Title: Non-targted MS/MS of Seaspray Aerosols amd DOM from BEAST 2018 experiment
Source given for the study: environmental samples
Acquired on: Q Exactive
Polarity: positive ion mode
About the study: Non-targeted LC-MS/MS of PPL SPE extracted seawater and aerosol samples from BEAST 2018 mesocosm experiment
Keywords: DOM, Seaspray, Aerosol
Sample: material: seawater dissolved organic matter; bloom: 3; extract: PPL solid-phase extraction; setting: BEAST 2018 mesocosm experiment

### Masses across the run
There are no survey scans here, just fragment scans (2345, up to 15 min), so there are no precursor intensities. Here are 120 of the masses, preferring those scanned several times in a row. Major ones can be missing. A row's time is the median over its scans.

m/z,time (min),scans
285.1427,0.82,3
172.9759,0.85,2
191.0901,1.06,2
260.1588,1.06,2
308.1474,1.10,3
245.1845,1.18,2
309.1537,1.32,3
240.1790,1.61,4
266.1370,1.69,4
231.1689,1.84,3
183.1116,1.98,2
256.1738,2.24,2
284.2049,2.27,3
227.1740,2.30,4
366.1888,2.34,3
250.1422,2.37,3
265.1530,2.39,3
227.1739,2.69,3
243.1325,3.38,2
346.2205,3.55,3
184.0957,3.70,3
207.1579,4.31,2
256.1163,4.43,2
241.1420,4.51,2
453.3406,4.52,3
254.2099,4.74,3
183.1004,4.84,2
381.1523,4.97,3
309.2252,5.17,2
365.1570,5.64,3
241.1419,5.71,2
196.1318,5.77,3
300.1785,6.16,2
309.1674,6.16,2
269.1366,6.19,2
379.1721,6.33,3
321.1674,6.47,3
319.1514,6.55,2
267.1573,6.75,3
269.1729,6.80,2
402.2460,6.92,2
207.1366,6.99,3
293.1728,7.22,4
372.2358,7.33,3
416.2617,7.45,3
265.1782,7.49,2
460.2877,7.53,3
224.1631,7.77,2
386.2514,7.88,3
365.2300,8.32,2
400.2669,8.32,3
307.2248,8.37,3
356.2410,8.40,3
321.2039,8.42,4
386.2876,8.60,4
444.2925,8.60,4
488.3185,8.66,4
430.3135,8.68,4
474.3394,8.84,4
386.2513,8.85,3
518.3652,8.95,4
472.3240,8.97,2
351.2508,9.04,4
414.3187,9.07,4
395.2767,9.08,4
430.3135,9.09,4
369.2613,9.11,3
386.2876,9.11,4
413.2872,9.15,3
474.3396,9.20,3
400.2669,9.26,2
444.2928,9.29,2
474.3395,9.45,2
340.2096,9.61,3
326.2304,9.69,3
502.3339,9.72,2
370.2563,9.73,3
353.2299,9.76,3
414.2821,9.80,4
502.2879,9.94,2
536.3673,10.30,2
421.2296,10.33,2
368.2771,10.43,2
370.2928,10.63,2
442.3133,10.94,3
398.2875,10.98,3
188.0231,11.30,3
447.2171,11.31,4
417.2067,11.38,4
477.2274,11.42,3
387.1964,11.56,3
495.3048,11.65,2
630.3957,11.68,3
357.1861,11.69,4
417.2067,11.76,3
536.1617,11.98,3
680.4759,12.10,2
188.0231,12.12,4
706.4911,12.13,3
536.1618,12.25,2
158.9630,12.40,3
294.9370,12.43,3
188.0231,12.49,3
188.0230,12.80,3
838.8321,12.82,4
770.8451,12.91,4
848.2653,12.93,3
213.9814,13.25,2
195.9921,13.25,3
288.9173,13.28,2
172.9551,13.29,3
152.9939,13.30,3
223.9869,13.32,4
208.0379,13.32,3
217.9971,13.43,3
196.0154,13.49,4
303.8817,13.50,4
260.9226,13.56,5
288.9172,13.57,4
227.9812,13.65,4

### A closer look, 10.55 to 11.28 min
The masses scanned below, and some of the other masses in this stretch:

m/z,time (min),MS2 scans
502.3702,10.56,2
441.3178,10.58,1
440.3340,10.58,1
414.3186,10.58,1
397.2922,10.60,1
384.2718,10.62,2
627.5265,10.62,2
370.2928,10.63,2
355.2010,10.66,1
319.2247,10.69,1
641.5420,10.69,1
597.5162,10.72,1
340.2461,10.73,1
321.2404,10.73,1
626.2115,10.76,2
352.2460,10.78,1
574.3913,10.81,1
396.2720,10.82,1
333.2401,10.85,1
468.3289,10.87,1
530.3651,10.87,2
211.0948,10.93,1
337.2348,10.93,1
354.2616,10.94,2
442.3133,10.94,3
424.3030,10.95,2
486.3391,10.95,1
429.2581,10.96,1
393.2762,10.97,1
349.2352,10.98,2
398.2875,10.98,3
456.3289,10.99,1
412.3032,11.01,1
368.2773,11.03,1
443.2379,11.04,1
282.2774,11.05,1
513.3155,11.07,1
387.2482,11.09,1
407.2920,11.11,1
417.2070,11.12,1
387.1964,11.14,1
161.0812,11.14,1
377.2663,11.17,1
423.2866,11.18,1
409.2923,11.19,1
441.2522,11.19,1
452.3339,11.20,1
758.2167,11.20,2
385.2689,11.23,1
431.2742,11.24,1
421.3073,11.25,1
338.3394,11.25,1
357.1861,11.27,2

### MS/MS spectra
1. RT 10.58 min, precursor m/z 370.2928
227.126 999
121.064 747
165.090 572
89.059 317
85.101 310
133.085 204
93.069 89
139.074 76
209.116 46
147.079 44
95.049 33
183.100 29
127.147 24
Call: Peaks explained: 227.126 C12H19O4+, 121.064 C8H9O+. Ion C21H40NO4+, likely [M+NH4]+ of C21H36O4; structure open. Class: Phenol ethers.
Structure candidates for C21H36O4 [M+NH4]+, most likely first: CCCCCCC(C)(C)c1ccc(OCCOCCOCCO)cc1 29%; not listed 71%

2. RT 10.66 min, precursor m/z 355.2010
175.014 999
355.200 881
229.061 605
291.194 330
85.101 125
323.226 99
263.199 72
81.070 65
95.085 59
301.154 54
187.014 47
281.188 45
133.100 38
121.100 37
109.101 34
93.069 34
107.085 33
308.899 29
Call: Ion C19H32O4P+, likely [M+H]+ of C19H31O4P; structure open. Class: Organic phosphoric acids and derivatives. A better scan would help confirm this.

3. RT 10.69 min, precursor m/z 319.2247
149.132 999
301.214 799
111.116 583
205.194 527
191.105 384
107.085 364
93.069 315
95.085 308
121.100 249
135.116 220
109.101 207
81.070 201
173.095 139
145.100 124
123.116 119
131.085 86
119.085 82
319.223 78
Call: Assigned product ions: 301.214 C20H29O2+, 205.194 C15H25+, 149.132 C11H17+, 111.116 C8H15+. Ion C20H31O3+, likely [M+H]+ of C20H30O3; structure open.

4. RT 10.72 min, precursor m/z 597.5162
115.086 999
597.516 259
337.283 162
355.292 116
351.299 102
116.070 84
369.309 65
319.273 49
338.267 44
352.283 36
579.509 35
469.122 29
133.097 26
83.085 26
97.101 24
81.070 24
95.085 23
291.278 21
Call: Assigned product ions: 355.292 C20H39N2O3+, 337.283 C20H37N2O2+, 115.086 C5H11N2O+. Ion C35H69N2O5+, likely [M+H]+ of C35H68N2O5; structure open. Class: Carboxylic acids and derivatives.
Structure candidates for C35H68N2O5 [M+H]+, most likely first: CCCCCCCCCCCCC(CC(=O)NC(CCCN)C(=O)O)OC(=O)CCCCCCCCCCCC(C)C (in silico) 10%; CC(C)CCCCCCCCCCCC(=O)OC(CCCCCCCCCC(C)C)CC(=O)NC(CCCN)C(=O)O (in silico) 5%; CCCCCCCCCCCCCCC(=O)OC(CCCCCCC)CCCCCCC(=O)NC(CCCN)C(=O)O 3%; 5-amino-2-(9-undecanoyloxynonadecanoylamino)pentanoic acid, CCCCCCCCCCC(=O)OC(CCCCCCCCCC)CCCCCCCC(=O)NC(CCCN)C(=O)O 3%; not listed 79%

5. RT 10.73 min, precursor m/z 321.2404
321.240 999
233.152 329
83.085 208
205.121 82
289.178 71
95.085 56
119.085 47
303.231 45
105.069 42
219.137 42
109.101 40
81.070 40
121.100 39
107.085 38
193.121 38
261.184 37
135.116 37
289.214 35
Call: Assigned product ions: 233.152 C15H21O2+, 205.121 C13H17O2+, 95.085 C7H11+, 83.085 C6H11+. Composition C20H33O3+; not identified further.

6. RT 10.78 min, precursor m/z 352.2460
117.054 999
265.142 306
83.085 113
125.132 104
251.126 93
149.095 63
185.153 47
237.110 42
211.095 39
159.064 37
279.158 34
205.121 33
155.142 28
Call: Assigned ions: 265.142 C15H21O4+, 117.054 C5H9O3+. Ion C20H34NO4+, likely [M+NH4]+ of C20H30O4; structure open.

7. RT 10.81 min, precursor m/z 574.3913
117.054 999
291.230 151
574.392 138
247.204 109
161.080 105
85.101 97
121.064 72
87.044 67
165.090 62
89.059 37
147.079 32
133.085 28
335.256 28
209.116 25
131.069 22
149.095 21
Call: Assigned ions: 291.230 C19H31O2+, 247.204 C17H27O+, 161.080 C7H13O4+, 117.054 C5H9O3+. [M+NH4]+ of C30H52O9; a weak lead is CCCCCCCCCc1ccc(OCCOCCOCCOCCOCCOCCOCC(=O)OC)cc1 or something close to it. Class: Phenol ethers.
Structure candidates for C30H52O9 [M+NH4]+, most likely first: CCCCCCCCCc1ccc(OCCOCCOCCOCCOCCOCCOCC(=O)OC)cc1 41%; CCCCCCCCCc1ccc(OCCOCCOCCOCCOCCOCCOCCC(=O)O)cc1 19%; not listed 40%

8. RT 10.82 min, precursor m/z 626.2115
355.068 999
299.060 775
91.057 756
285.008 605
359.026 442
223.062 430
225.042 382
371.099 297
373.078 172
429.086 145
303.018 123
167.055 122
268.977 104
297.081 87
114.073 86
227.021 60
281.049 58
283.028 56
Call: Likely siloxane background ion.

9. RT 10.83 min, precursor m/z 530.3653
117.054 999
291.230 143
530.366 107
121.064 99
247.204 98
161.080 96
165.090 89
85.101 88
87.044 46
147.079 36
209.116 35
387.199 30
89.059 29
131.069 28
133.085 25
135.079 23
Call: Assigned ions: 291.230 C19H31O2+, 247.204 C17H27O+, 165.090 C10H13O2+, 161.080 C7H13O4+, 121.064 C8H9O+, 117.054 C5H9O3+. [M+NH4]+ of C28H48O8; a weak lead is CCCCCCCCCc1ccc(OCCOCCOCCOCCOCCOCC(=O)OC)cc1 or something close to it.
Structure candidates for C28H48O8 [M+NH4]+, most likely first: CCCCCCCCCc1ccc(OCCOCCOCCOCCOCCOCC(=O)OC)cc1 27%; CCCCCCC(C)(C)c1ccc(OCCOCCOCCOCCOCCOCC(=O)OC)cc1 (in silico) 9%; not listed 64%

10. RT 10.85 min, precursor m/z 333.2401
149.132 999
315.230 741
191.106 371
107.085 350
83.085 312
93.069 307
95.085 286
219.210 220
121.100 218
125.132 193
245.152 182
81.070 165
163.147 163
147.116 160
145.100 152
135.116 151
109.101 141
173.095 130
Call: Fragment formulas: 315.230 C21H31O2+, 191.106 C12H15O2+, 149.132 C11H17+, 107.085 C8H11+. Composition C21H33O3+; not identified further.
Structure candidates for C21H32O3 [M+H]+, most likely first: Demethylincisterol A3, CC(C)C(C)C=CC(C)C1CCC2C3=CC(=O)OC3(O)CCC21C 32%; Fusariumin C, CCC(C)C(C)C=CC(C)C1CCC2=C(C(=O)O)C(=O)CCC21C 5%; not listed 63%

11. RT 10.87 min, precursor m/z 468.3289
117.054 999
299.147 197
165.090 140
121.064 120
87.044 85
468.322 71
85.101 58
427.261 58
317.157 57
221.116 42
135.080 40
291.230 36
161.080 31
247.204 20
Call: Ion formula probably C26H46NO6+. This ion alone may not settle the call.

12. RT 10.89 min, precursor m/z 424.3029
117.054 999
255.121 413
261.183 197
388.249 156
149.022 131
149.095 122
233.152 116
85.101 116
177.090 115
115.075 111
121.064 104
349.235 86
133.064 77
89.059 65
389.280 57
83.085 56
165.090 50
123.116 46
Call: Peaks explained: 261.183 C17H25O2+, 255.121 C13H19O5+, 233.152 C15H21O2+, 149.095 C10H13O+, 149.022 C8H5O3+, 117.054 C5H9O3+. Ion C24H42NO5+, likely [M+NH4]+ of C24H38O5; structure open.

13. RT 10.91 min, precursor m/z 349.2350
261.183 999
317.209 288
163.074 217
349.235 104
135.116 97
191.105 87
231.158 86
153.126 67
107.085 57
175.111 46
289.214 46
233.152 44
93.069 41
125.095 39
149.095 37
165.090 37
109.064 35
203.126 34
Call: Ion C21H33O4+, likely [M+H]+ of C21H32O4; structure open.

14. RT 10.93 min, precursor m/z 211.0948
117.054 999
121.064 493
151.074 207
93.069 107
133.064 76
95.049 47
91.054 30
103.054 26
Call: Assigned product ions: 121.064 C8H9O+, 117.054 C5H9O3+. Composition C11H15O4+; not identified further. Class: Phenol ethers.

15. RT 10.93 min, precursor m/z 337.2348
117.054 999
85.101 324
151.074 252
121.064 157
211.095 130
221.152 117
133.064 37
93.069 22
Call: Assigned product ions: 221.152 C14H21O2+, 211.095 C11H15O4+, 151.074 C9H11O2+, 121.064 C8H9O+, 117.054 C5H9O3+, 85.101 C6H13+. Ion C20H33O4+, likely [M+H]+ of C20H32O4; structure open.

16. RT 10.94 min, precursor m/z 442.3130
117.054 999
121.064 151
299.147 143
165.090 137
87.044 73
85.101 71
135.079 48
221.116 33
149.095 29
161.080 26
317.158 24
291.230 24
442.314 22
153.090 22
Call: Peaks explained: 299.147 C15H23O6+, 165.090 C10H13O2+, 121.064 C8H9O+, 117.054 C5H9O3+, 87.044 C4H7O2+, 85.101 C6H13+. Ion C24H44NO6+, likely [M+NH4]+ of C24H40O6; structure open. Class: Phenol ethers.
Structure candidates for C24H40O6 [M+NH4]+, most likely first: CCCCCCCCCc1ccc(OCCOCCOCCOCC(=O)OC)cc1 43%; CCCCCCC(C)(C)c1ccc(OCCOCCOCCOCC(=O)OC)cc1 (in silico) 4%; not listed 53%

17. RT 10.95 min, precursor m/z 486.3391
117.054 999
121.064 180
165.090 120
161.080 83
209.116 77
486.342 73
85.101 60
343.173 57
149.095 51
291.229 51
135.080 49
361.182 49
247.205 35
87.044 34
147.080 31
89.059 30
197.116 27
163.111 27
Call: Assigned ions: 209.116 C12H17O3+, 165.090 C10H13O2+, 161.080 C7H13O4+, 121.064 C8H9O+, 117.054 C5H9O3+, 85.101 C6H13+. [M+NH4]+ of C26H44O7; a weak lead is CCCCCCCCCc1ccc(OCCOCCOCCOCCOCC(=O)OC)cc1 or something close to it.

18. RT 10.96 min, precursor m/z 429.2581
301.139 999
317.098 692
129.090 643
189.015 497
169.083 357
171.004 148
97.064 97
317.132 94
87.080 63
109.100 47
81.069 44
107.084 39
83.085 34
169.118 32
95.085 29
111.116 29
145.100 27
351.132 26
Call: Appears at about the same time as scan 12, and together they fit one molecule, C24H38O5, as [M+NH4]+ there and [M+Na]+ here. The ion is then C24H38NaO5+.

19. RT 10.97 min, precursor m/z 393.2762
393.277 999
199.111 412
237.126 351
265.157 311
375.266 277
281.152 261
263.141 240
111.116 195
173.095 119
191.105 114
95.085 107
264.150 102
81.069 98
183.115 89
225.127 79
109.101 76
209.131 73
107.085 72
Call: Peaks explained: 265.157 C19H21O+, 237.126 C17H17O+, 199.111 C14H15O+. Composition C27H37O2+; not identified further.

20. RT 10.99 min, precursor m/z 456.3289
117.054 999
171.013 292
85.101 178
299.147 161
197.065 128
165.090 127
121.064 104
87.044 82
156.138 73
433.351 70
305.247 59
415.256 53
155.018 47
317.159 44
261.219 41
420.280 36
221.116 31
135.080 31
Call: Ion C25H46NO6+, likely [M+NH4]+ of C25H42O6; structure open.

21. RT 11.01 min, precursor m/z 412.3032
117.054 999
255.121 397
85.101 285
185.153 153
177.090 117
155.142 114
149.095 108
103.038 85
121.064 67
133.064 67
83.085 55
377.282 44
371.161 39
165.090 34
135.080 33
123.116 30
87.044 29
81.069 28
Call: Fragment formulas: 255.121 C13H19O5+, 117.054 C5H9O3+, 85.101 C6H13+. Ion C23H42NO5+, likely [M+NH4]+ of C23H38O5; structure open.

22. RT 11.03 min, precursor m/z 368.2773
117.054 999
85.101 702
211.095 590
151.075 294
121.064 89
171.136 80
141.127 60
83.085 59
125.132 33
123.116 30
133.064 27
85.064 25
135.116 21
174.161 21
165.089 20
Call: Assigned product ions: 117.054 C5H9O3+, 85.101 C6H13+. Ion C21H38NO4+, likely [M+NH4]+ of C21H34O4; structure open.

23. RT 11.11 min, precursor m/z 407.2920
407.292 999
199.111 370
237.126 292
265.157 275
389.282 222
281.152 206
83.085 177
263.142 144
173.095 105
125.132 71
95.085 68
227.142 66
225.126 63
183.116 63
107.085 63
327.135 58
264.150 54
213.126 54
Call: Fragments: 389.282 C28H37O+, 281.152 C19H21O2+, 265.157 C19H21O+, 237.126 C17H17O+, 199.111 C14H15O+, 83.085 C6H11+. Composition C28H39O2+; not identified further.

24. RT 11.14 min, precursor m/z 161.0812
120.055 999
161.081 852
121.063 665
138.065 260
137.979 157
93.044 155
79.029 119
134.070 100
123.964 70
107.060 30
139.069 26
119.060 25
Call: Peaks explained: 134.070 C7H8N3+, 120.055 C6H6N3+, 93.044 C5H5N2+, 79.029 C4H3N2+. Composition C8H9N4+; not identified further.

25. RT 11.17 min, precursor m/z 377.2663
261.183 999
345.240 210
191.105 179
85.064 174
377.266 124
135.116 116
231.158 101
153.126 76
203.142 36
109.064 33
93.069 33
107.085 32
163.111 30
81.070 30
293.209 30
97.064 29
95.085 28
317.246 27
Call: Composition C23H37O4+; not identified further.

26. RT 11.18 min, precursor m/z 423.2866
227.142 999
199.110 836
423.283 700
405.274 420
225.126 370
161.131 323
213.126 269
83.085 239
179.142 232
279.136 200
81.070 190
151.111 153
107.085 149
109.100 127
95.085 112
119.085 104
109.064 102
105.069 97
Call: Fragments with one fitting formula: 161.131 C12H17+, 151.111 C10H15O+, 107.085 C8H11+, 83.085 C6H11+, 81.070 C6H9+.

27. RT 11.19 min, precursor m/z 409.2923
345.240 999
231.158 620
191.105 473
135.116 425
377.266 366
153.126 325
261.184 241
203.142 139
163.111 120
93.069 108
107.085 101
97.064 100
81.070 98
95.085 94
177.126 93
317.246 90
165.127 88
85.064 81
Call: Fragment formulas: 377.266 C23H37O4+, 345.240 C22H33O3+, 231.158 C12H23O4+, 191.105 C12H15O2+, 153.126 C10H17O+, 135.116 C10H15+. Ion C24H41O5+, likely [M+H]+ of C24H40O5; structure open.

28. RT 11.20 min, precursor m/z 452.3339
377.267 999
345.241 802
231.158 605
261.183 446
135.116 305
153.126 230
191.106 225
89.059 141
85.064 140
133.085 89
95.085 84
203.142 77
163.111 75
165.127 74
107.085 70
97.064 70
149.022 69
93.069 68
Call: Fragments: 377.267 C23H37O4+, 261.183 C17H25O2+, 231.158 C12H23O4+, 135.116 C10H15+. Composition C26H46NO5+; not identified further.

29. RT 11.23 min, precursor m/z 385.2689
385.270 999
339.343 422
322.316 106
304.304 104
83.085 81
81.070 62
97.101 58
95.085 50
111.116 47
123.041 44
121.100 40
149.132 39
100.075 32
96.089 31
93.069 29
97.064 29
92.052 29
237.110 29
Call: Ion formula probably C20H42KO4+. This ion alone may not settle the call.

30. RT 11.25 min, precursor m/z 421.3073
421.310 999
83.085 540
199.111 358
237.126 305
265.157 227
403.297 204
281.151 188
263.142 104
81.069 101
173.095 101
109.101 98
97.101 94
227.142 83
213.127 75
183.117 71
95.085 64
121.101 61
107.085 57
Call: Composition C29H41O2+; not identified further.

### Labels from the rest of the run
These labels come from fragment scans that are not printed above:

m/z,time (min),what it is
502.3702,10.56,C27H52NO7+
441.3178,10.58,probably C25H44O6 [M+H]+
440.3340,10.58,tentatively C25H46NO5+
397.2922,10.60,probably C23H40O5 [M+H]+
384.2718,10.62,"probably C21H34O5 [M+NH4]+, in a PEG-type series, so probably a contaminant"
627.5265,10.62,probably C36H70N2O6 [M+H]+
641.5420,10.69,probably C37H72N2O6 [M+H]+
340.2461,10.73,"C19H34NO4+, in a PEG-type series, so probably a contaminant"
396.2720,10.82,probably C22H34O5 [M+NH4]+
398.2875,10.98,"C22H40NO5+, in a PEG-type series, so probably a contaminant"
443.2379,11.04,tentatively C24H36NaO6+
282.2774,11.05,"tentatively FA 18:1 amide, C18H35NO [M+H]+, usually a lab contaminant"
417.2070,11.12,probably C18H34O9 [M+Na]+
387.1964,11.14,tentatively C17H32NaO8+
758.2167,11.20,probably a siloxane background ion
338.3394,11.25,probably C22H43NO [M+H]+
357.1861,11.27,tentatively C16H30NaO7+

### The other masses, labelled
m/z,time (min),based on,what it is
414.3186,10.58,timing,probably [M+NH4]+ of the molecule that gives 397.2922 (C23H40O5)
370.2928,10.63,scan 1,probably C21H36O4 [M+NH4]+
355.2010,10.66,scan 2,probably C19H31O4P [M+H]+
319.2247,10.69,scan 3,probably C20H30O3 [M+H]+
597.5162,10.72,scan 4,probably C35H68N2O5 [M+H]+
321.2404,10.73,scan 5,C20H33O3+
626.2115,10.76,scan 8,probably a siloxane background ion
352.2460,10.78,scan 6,probably C20H30O4 [M+NH4]+
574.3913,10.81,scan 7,"tentatively CCCCCCCCCc1ccc(OCCOCCOCCOCCOCCOCCOCC(=O)OC)cc1 or an isomer, C30H52O9 [M+NH4]+, usually a lab contaminant"
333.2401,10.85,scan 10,C21H33O3+
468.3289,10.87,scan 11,tentatively C26H46NO6+
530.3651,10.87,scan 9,"tentatively CCCCCCCCCc1ccc(OCCOCCOCCOCCOCCOCC(=O)OC)cc1 or an isomer, C28H48O8 [M+NH4]+, usually a lab contaminant"
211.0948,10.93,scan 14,C11H15O4+
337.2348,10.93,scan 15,probably C20H32O4 [M+H]+
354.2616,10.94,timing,probably [M+NH4]+ of the molecule that gives 337.2348 (C20H32O4)
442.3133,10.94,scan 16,"probably C24H40O6 [M+NH4]+, in a PEG-type series, so probably a contaminant"
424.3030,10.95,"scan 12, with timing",probably [M+NH4]+ of the molecule that gives 429.2581 (C24H38O5)
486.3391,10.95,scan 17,"tentatively CCCCCCCCCc1ccc(OCCOCCOCCOCCOCC(=O)OC)cc1 or an isomer, C26H44O7 [M+NH4]+, usually a lab contaminant"
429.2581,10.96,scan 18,probably C24H38O5 [M+Na]+
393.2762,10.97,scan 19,C27H37O2+
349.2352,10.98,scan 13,probably C21H32O4 [M+H]+
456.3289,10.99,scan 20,probably C25H42O6 [M+NH4]+
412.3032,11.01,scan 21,probably C23H38O5 [M+NH4]+
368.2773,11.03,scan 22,probably C21H34O4 [M+NH4]+
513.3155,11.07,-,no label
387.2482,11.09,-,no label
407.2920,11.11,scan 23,C28H39O2+
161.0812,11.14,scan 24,C8H9N4+
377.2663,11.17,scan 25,C23H37O4+
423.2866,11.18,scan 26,no label
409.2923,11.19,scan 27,probably C24H40O5 [M+H]+
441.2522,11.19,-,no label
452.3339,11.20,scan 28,C26H46NO5+
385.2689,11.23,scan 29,tentatively C20H42KO4+
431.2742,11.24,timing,probably [M+Na]+ of the molecule that gives 409.2923 (C24H40O5)
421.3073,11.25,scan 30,C29H41O2+

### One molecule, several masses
- At 10.60 min, 2 masses probably come from one molecule, C23H40O5: 397.2922 [M+H]+ and 414.3186 [M+NH4]+.
- At 10.93 min, 2 masses probably come from one molecule, C20H32O4: 337.2348 [M+H]+ and 354.2616 [M+NH4]+.
- At 10.96 min, 2 masses probably come from one molecule, C24H38O5: 429.2581 [M+Na]+ and 424.3030 [M+NH4]+.
- At 11.19 min, 2 masses probably come from one molecule, C24H40O5: 409.2923 [M+H]+ and 431.2742 [M+Na]+.